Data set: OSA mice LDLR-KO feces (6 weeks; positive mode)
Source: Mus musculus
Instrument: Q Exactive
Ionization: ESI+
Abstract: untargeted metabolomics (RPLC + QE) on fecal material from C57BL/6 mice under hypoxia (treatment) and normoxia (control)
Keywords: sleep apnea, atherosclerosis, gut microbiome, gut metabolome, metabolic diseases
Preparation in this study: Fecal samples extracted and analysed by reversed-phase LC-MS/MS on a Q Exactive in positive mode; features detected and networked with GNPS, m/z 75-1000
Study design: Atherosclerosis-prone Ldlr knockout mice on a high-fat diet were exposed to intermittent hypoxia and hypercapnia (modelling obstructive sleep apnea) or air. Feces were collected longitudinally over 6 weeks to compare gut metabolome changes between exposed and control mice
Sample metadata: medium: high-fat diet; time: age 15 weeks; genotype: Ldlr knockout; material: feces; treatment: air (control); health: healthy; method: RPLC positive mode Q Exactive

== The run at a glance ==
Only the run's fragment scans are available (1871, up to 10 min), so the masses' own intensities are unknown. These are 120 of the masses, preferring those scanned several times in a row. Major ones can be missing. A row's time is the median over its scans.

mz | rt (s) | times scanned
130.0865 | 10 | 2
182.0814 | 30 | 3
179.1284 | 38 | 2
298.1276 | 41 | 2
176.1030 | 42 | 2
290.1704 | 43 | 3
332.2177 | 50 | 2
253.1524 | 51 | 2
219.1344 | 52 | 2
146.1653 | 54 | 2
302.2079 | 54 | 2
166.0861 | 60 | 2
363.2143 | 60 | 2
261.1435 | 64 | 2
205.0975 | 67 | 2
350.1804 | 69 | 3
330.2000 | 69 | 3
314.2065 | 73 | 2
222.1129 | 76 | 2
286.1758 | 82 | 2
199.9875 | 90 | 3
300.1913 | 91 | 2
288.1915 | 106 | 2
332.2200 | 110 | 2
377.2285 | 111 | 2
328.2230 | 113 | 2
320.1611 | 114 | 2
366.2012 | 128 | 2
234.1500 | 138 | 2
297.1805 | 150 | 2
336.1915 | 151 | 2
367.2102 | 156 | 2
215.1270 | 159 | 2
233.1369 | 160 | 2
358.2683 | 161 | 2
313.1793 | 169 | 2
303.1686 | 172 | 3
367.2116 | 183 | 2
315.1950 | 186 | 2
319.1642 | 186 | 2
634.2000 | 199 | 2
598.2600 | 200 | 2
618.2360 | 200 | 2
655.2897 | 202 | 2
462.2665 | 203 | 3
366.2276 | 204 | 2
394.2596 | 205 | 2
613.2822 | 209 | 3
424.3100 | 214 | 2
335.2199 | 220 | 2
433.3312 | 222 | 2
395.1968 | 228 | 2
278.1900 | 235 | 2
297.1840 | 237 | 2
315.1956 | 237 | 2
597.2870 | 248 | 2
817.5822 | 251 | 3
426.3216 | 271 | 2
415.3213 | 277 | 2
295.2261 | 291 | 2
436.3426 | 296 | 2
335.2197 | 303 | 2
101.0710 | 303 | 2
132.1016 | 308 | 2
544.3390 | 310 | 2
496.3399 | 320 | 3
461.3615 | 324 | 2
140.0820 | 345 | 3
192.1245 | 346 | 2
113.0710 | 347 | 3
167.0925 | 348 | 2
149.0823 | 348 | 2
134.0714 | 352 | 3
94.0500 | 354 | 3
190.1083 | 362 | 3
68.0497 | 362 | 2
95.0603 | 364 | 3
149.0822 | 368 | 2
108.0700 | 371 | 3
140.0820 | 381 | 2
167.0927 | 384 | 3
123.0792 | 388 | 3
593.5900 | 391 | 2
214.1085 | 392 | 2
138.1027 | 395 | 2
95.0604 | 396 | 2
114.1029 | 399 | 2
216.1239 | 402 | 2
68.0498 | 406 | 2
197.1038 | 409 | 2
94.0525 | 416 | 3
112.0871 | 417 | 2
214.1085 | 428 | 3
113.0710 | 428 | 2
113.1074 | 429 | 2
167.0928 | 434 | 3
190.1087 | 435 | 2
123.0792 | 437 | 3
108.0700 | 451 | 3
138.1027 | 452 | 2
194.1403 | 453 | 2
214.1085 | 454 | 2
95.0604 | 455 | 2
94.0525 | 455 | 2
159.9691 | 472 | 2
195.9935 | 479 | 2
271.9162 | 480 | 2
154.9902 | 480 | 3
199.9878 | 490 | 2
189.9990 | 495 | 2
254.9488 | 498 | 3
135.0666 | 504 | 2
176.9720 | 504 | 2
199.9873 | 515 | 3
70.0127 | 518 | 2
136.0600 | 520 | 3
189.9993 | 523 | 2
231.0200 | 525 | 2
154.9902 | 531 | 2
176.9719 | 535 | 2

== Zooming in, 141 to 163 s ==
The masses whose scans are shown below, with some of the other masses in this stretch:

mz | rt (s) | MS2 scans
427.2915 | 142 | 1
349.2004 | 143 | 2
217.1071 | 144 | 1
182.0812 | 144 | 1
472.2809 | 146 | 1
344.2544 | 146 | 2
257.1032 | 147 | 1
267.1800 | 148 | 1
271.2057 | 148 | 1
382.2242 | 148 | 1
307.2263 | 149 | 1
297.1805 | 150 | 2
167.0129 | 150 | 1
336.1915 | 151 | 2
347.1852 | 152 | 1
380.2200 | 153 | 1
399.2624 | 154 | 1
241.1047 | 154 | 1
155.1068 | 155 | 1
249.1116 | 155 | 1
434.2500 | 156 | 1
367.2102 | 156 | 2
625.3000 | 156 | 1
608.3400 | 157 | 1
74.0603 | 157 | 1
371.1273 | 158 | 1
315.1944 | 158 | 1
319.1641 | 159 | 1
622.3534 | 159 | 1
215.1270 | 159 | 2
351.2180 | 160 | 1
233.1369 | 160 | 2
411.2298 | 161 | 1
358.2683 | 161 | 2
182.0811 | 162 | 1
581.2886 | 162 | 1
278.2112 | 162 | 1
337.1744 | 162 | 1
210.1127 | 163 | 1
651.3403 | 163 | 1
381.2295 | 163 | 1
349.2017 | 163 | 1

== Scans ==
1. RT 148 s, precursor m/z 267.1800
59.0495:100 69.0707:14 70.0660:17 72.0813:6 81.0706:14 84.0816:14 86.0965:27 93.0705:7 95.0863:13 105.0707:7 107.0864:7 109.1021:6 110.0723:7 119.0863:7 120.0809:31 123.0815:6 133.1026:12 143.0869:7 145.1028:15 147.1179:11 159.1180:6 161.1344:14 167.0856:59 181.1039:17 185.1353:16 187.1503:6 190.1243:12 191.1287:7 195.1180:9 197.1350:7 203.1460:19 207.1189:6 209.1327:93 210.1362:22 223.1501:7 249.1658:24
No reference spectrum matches. No formula scored well. Small ions: 147.1179 C11H15+, 123.0815 C8H11O+, 120.0809 C8H10N+, 119.0863 C9H11+, 109.1021 C8H13+, 107.0864 C8H11+, 105.0707 C8H9+, 95.0863 C7H11+, 93.0705 C7H9+, 86.0965 C5H12N+, 84.0816 C5H10N+, 81.0706 C6H9+, 72.0813 C4H10N+, 70.0660 C4H8N+, 69.0707 C5H9+, 59.0495 C3H7O+. Often a marker: 120.0809 (phenylalanine immonium), 86.0965 (leucine or isoleucine immonium), 70.0660 (proline immonium); isomers are possible.

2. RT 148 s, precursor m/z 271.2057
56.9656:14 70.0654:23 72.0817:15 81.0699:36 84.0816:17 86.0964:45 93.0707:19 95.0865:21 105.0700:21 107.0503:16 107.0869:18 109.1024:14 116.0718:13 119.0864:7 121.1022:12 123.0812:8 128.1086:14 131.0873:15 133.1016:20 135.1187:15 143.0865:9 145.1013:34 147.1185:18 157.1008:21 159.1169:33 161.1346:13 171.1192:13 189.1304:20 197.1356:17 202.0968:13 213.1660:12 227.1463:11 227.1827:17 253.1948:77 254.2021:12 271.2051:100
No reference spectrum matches. No formula scored well. Mass differences fit H2O to 253.1948. Small ions: 159.1169 C12H15+, 157.1008 C12H13+, 145.1013 C11H13+, 143.0865 C11H11+, 133.1016 C10H13+, 123.0812 C8H11O+, 121.1022 C9H13+, 119.0864 C9H11+, 109.1024 C8H13+, 107.0503 C7H7O+, 105.0700 C8H9+, 95.0865 C7H11+, 93.0707 C7H9+, 81.0699 C6H9+, 70.0654 C4H8N+. Often a marker: 70.0654 (proline immonium); isomers are possible.

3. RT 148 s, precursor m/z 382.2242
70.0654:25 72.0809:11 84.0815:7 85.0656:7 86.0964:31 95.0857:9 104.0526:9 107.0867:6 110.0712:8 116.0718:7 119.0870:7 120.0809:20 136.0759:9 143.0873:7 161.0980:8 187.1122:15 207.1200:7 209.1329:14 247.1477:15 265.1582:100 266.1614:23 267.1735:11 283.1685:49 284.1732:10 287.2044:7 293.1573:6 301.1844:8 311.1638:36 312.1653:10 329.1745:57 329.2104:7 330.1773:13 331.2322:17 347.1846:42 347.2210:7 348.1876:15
Best ion formula, uncertain: C20H32NO6+. This scan alone may not settle the call.
Peak formulas, by exact mass:
  85.0656 = C5H9O+
  95.0857 = C7H11+
  107.0867 = C8H11+
  187.1122 = C13H15O+ (loss of C7H17NO5)
  209.1329 = C16H17+
  247.1477 = C19H19+
  265.1582 = C19H21O+
  267.1735 = C19H23O+
  283.1685 = C19H23O2+
  311.1638 = C20H23O3+
  329.1745 = C20H25O4+ (loss of 2 H2O + NH3)
  347.1846 = C20H27O5+ (loss of H2O + NH3)

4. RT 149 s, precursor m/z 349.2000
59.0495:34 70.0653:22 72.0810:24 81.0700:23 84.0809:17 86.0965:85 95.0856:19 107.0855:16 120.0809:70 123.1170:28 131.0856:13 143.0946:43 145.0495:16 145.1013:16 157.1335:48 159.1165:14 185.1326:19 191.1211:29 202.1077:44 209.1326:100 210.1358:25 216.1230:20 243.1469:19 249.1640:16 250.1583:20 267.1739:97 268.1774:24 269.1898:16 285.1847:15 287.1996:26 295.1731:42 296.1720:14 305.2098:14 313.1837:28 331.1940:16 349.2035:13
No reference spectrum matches. No formula scored well. Mass differences fit CO2 to 305.2098, CH2O2 + H2O to 285.1847. Small ions: 159.1165 C12H15+, 145.1013 C11H13+, 131.0856 C10H11+, 123.1170 C9H15+, 120.0809 C8H10N+, 107.0855 C8H11+, 95.0856 C7H11+, 86.0965 C5H12N+, 84.0809 C5H10N+, 81.0700 C6H9+, 72.0810 C4H10N+, 70.0653 C4H8N+, 59.0495 C3H7O+. Often a marker: 120.0809 (phenylalanine immonium), 86.0965 (leucine or isoleucine immonium), 84.0809 (lysine or pipecolate immonium); isomers are possible.

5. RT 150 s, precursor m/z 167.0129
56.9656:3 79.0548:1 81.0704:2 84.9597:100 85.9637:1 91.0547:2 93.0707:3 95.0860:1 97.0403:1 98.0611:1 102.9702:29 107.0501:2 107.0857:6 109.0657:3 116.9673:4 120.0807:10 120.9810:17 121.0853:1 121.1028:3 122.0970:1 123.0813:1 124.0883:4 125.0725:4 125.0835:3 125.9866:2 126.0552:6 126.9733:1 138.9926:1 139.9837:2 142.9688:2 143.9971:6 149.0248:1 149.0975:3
Reads as inorganic or metal-containing ion. This scan alone may not settle the call.

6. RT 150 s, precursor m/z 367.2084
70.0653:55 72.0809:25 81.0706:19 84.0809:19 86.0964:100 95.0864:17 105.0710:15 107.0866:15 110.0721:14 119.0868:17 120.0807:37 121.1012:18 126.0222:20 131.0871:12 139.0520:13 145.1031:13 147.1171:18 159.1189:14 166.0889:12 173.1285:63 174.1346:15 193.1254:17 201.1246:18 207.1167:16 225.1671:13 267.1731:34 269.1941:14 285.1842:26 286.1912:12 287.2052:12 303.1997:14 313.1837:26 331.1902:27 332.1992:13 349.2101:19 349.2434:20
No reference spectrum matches. No formula scored well. Small ions: 147.1171 C11H15+, 121.1012 C9H13+, 120.0807 C8H10N+, 119.0868 C9H11+, 107.0866 C8H11+, 105.0710 C8H9+, 95.0864 C7H11+, 86.0964 C5H12N+, 84.0809 C5H10N+, 81.0706 C6H9+, 72.0809 C4H10N+, 70.0653 C4H8N+. Often a marker: 120.0807 (phenylalanine immonium), 86.0964 (leucine or isoleucine immonium), 84.0809 (lysine or pipecolate immonium); isomers are possible.

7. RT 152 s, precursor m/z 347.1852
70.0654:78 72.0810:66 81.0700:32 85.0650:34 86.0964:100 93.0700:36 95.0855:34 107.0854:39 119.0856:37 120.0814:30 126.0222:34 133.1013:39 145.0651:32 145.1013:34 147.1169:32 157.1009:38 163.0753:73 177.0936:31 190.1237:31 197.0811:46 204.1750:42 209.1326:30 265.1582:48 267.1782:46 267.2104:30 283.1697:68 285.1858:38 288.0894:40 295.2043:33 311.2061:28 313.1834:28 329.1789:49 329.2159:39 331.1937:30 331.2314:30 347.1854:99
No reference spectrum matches. No formula scored well. Mass differences fit CH2O2 + H2O to 283.1697. Small ions: 157.1009 C12H13+, 147.1169 C11H15+, 145.1013 C11H13+, 133.1013 C10H13+, 120.0814 C8H10N+, 119.0856 C9H11+, 107.0854 C8H11+, 95.0855 C7H11+, 93.0700 C7H9+, 86.0964 C5H12N+, 81.0700 C6H9+, 72.0810 C4H10N+, 70.0654 C4H8N+. Often a marker: 120.0814 (phenylalanine immonium), 86.0964 (leucine or isoleucine immonium), 70.0654 (proline immonium); isomers are possible.

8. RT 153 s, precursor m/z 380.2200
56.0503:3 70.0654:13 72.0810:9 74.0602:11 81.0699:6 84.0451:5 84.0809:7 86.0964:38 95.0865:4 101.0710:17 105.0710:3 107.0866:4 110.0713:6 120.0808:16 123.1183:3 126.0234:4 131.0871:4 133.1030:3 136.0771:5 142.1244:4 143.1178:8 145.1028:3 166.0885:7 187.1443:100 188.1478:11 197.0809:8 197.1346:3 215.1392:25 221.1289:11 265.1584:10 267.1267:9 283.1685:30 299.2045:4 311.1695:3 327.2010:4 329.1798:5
[M+H]+ of C19H29N3O5; a weak lead is Thr-Ile-Phe, CCC(C)C(NC(=O)C(N)C(C)O)C(=O)NC(Cc1ccccc1)C(=O)O or something close to it. Likely class: Polypeptides.
Possible structures for C19H29N3O5 [M+H]+ (probability):
  Thr-Ile-Phe, CCC(C)C(NC(=O)C(N)C(C)O)C(=O)NC(Cc1ccccc1)C(=O)O: 0.13
  Ile-Thr-Phe, CCC(C)C(N)C(=O)NC(C(=O)NC(Cc1ccccc1)C(=O)O)C(C)O: 0.03
  other: 0.84
Peak formulas, by exact mass:
  70.0654 = C4H8N+
  72.0810 = C4H10N+
  74.0602 = C3H8NO+
  81.0699 = C6H9+
  84.0451 = C4H6NO+
  84.0809 = C5H10N+
  86.0964 = C5H12N+
  101.0710 = C4H9N2O+
  107.0866 = C8H11+
  110.0713 = C5H8N3+
  120.0808 = C8H10N+
  143.1178 = C7H15N2O+
  187.1443 = C9H19N2O2+ (loss of C10H11NO3)
  197.0809 = C10H13O4+ (loss of C9H17N3O)
  215.1392 = C10H19N2O3+ (loss of C9H11NO2)
  221.1289 = C12H17N2O2+ (loss of C7H13NO3)

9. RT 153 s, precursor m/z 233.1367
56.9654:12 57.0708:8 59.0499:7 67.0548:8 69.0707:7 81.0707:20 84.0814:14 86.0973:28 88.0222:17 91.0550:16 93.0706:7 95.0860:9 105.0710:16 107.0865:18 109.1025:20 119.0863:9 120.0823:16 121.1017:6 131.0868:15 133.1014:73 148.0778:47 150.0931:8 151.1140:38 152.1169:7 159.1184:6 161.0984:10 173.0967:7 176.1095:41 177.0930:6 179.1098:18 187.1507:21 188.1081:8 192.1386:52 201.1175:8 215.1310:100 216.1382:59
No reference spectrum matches. No formula scored well. Small ions: 133.1014 C10H13+, 131.0868 C10H11+, 121.1017 C9H13+, 119.0863 C9H11+, 109.1025 C8H13+, 107.0865 C8H11+, 105.0710 C8H9+, 95.0860 C7H11+, 93.0706 C7H9+, 91.0550 C7H7+, 86.0973 C5H12N+, 84.0814 C5H10N+, 81.0707 C6H9+, 69.0707 C5H9+, 67.0548 C5H7+, 57.0708 C4H9+. Often a marker: 91.0550 (benzyl or tropylium), 86.0973 (leucine or isoleucine immonium); isomers are possible.

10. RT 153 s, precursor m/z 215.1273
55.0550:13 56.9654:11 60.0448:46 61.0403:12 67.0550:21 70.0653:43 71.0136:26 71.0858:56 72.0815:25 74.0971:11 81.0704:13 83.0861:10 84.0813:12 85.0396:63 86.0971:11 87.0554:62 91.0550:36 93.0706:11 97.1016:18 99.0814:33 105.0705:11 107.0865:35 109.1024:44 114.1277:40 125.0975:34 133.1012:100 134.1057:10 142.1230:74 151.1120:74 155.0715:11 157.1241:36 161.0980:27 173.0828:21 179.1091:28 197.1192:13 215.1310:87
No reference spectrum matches. No formula scored well. Mass differences fit CH2O2 + H2O to 151.1120. Small ions: 109.1024 C8H13+, 107.0865 C8H11+, 99.0814 C6H11O+, 97.1016 C7H13+, 93.0706 C7H9+, 86.0971 C5H12N+, 84.0813 C5H10N+, 83.0861 C6H11+, 81.0704 C6H9+, 74.0971 C4H12N+, 72.0815 C4H10N+, 71.0858 C5H11+, 71.0136 C3H3O2+, 70.0653 C4H8N+, 67.0550 C5H7+, 55.0550 C4H7+. Often a marker: 70.0653 (proline immonium); isomers are possible.

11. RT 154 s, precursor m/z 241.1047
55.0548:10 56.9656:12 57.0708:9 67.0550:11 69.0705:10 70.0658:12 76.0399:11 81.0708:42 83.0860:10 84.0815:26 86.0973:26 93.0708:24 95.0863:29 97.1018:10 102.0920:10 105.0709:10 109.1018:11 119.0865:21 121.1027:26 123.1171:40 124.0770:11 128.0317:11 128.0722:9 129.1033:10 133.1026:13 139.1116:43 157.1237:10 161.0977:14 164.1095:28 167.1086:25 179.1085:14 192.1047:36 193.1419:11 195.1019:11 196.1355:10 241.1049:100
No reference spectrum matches. No formula scored well. Small ions: 109.1018 C8H13+, 105.0709 C8H9+, 102.0920 C5H12NO+, 97.1018 C7H13+, 95.0863 C7H11+, 84.0815 C5H10N+, 83.0860 C6H11+, 81.0708 C6H9+, 76.0399 C2H6NO2+, 70.0658 C4H8N+, 69.0705 C5H9+, 67.0550 C5H7+, 57.0708 C4H9+, 55.0548 C4H7+. Often a marker: 84.0815 (lysine or pipecolate immonium), 70.0658 (proline immonium); isomers are possible.

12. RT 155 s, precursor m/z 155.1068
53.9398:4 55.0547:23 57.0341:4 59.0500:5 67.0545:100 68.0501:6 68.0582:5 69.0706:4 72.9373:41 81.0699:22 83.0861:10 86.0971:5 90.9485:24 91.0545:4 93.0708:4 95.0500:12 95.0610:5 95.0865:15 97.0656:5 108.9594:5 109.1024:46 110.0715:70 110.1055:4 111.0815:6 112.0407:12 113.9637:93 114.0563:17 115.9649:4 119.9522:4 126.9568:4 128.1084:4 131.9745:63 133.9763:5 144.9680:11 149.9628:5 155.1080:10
C9H15O2+; most likely C9H14O2 as [M+H]+. No structure assigned.
Peak formulas, by exact mass:
  55.0547 = C4H7+ (loss of C5H8O2)
  59.0500 = C3H7O+ (loss of C6H8O)
  67.0545 = C5H7+ (loss of C4H8O2)
  69.0706 = C5H9+ (loss of C4H6O2)
  81.0699 = C6H9+ (loss of C3H6O2)
  83.0861 = C6H11+ (loss of C3H4O2)
  95.0500 = C6H7O+ (loss of C3H8O)
  95.0865 = C7H11+ (loss of C2H4O2)
  97.0656 = C6H9O+ (loss of C3H6O)
  109.1024 = C8H13+ (loss of CH2O2)
  111.0815 = C7H11O+ (loss of C2H4O)
  155.1080 = C9H15O2+ precursor

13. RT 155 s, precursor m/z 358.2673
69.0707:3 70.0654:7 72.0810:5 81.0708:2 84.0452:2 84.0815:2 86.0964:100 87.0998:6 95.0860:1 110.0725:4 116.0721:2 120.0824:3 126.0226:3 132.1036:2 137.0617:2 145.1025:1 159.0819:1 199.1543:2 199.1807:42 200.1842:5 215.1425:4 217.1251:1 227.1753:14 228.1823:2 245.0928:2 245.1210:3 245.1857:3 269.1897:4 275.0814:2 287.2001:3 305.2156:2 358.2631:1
C18H36N3O4+; most likely C18H35N3O4 as [M+H]+. No structure assigned.
Possible structures for C18H35N3O4 [M+H]+ (probability):
  Leu-leu-leu, CC(C)CC(N)C(=O)NC(CC(C)C)C(=O)NC(CC(C)C)C(=O)O: 0.15
  Ile-Ile-Ile, CCC(C)C(N)C(=O)NC(C(=O)NC(C(=O)O)C(C)CC)C(C)CC: 0.04
  other: 0.81
Peak formulas, by exact mass:
  70.0654 = C4H8N+
  72.0810 = C4H10N+
  86.0964 = C5H12N+
  199.1807 = C11H23N2O+ (loss of C7H13NO3)
  227.1753 = C12H23N2O2+ (loss of C6H13NO2)

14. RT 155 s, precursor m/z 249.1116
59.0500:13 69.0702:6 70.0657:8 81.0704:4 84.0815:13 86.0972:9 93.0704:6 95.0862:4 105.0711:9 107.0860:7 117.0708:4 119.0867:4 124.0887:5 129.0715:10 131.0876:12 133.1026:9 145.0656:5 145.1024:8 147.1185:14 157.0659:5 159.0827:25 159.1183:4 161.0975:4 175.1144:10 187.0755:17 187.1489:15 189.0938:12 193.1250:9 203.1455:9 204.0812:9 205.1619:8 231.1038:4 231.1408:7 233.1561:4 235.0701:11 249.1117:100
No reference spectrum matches. No formula scored well. Mass differences fit C5H8O4 to 117.0708. Small ions: 145.1024 C11H13+, 119.0867 C9H11+, 117.0708 C9H9+, 107.0860 C8H11+, 105.0711 C8H9+, 95.0862 C7H11+, 93.0704 C7H9+, 86.0972 C5H12N+, 84.0815 C5H10N+, 81.0704 C6H9+, 70.0657 C4H8N+, 69.0702 C5H9+, 59.0500 C3H7O+. Often a marker: 86.0972 (leucine or isoleucine immonium), 84.0815 (lysine or pipecolate immonium), 70.0657 (proline immonium); isomers are possible.

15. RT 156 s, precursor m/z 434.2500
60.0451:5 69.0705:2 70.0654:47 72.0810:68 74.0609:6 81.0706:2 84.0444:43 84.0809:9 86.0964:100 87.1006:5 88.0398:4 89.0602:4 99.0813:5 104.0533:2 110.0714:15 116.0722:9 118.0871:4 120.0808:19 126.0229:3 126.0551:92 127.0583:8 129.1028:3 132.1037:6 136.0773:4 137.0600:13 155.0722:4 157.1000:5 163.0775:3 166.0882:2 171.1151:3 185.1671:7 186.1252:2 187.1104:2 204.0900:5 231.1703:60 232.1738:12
C19H36N3O8+; most likely C19H35N3O8 as [M+H]+. No structure assigned.
Peak formulas, by exact mass:
  60.0451 = C2H6NO+
  70.0654 = C4H8N+
  72.0810 = C4H10N+
  74.0609 = C3H8NO+
  84.0444 = C4H6NO+
  84.0809 = C5H10N+
  86.0964 = C5H12N+
  88.0398 = C3H6NO2+
  89.0602 = C4H9O2+
  99.0813 = C6H11O+
  110.0714 = C5H8N3+
  120.0808 = C8H10N+
  126.0551 = C6H8NO2+
  137.0600 = C8H9O2+
  157.1000 = C12H13+
  231.1703 = C11H23N2O3+

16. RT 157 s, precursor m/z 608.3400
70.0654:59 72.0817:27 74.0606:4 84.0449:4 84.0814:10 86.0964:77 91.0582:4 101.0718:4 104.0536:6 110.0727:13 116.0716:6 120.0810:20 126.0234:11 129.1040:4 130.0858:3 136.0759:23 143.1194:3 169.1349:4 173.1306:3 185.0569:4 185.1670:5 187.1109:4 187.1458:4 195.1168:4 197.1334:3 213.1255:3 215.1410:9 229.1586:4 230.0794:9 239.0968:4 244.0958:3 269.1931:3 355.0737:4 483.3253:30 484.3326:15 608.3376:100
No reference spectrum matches. No formula scored well. Small ions: 120.0810 C8H10N+, 116.0716 C5H10NO2+, 101.0718 C4H9N2O+, 86.0964 C5H12N+, 84.0814 C5H10N+, 84.0449 C4H6NO+, 74.0606 C3H8NO+, 72.0817 C4H10N+, 70.0654 C4H8N+. Often a marker: 120.0810 (phenylalanine immonium), 86.0964 (leucine or isoleucine immonium), 70.0654 (proline immonium); isomers are possible.

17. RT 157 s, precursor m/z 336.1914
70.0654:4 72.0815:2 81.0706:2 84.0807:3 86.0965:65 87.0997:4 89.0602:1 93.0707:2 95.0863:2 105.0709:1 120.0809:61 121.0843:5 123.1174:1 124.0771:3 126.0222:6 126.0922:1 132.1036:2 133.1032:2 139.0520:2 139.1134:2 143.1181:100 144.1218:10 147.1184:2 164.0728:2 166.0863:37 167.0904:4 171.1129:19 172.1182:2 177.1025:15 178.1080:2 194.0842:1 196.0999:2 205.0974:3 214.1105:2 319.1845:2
[M+H]+ of C17H25N3O4; a weak lead is Gly-Leu-Phe, CC(C)CC(NC(=O)CN)C(=O)NC(Cc1ccccc1)C(=O)O or something close to it.
Possible structures for C17H25N3O4 [M+H]+ (probability):
  Gly-Leu-Phe, CC(C)CC(NC(=O)CN)C(=O)NC(Cc1ccccc1)C(=O)O: 0.29
  Gly-Phe-Leu, CC(C)CC(NC(=O)C(Cc1ccccc1)NC(=O)CN)C(=O)O: 0.05
  Gly-Phe-Ile, CCC(C)C(NC(=O)C(Cc1ccccc1)NC(=O)CN)C(=O)O: 0.05
  Gly-Ile-Phe, CCC(C)C(NC(=O)CN)C(=O)NC(Cc1ccccc1)C(=O)O: 0.05
  other: 0.56
Peak formulas, by exact mass:
  70.0654 = C4H8N+
  86.0965 = C5H12N+
  120.0809 = C8H10N+
  143.1181 = C7H15N2O+ (loss of C10H11NO3)
  166.0863 = C9H12NO2+ (loss of C8H14N2O2)
  171.1129 = C8H15N2O2+ (loss of C9H11NO2)
  177.1025 = C10H13N2O+ (loss of C7H13NO3)

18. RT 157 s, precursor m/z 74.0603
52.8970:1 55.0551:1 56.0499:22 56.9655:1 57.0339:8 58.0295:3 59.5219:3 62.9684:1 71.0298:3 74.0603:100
C3H8NO+; most likely C3H7NO as [M+H]+. No structure assigned.
Possible structures for C3H7NO [M+H]+ (probability):
  Aminoacetone, CC(=O)CN: 0.42
  Acetone oxime, CC(C)=NO: 0.06
  N-Methylacetamide, CNC(C)=O: 0.03
  3-Aminopropanal, NCCC=O: 0.03
  other: 0.46
Peak formulas, by exact mass:
  56.0499 = C3H6N+ (loss of H2O)
  57.0339 = C3H5O+ (loss of NH3)
  58.0295 = C2H4NO+ (loss of CH4)
  74.0603 = C3H8NO+ precursor

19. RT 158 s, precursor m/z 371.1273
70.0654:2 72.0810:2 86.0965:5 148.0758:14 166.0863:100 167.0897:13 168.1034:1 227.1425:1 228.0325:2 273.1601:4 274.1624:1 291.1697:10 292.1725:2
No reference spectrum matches. Ranked ion formulas (unconfirmed): C16H23N2O6S+ 0.30. Mass differences fit SO3 to 291.1697.

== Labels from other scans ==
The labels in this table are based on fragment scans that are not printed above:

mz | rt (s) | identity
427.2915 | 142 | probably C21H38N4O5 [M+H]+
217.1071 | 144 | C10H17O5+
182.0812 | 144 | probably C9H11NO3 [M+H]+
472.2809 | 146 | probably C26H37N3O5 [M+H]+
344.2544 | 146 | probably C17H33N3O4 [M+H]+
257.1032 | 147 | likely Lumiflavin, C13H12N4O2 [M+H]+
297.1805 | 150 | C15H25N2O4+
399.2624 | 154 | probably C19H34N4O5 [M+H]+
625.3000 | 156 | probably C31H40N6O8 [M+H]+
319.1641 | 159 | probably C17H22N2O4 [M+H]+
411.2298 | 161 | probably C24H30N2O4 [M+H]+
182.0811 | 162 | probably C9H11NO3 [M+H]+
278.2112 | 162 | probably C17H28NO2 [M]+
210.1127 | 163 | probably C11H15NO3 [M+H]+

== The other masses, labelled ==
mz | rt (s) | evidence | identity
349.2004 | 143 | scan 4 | unknown
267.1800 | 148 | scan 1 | unknown
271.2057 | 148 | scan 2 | unknown
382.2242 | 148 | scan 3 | tentatively C20H32NO6+
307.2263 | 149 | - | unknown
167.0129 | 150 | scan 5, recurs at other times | probably an inorganic or metal-containing ion (perhaps background, or a peak's tail)
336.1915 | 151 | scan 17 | tentatively Gly-Leu-Phe or an isomer, C17H25N3O4 [M+H]+
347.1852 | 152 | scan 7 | unknown
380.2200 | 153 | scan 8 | tentatively Thr-Ile-Phe or an isomer, C19H29N3O5 [M+H]+
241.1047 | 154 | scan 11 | unknown
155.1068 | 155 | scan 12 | probably C9H14O2 [M+H]+
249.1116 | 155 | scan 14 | unknown
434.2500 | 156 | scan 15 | probably C19H35N3O8 [M+H]+
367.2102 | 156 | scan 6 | unknown
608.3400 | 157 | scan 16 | unknown
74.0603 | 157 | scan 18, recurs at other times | probably C3H7NO [M+H]+ (perhaps background, or a peak's tail)
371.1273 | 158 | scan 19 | unknown
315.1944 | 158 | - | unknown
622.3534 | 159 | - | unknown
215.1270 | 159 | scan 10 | unknown
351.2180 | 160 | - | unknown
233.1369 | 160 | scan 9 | unknown
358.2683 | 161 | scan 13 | probably C18H35N3O4 [M+H]+
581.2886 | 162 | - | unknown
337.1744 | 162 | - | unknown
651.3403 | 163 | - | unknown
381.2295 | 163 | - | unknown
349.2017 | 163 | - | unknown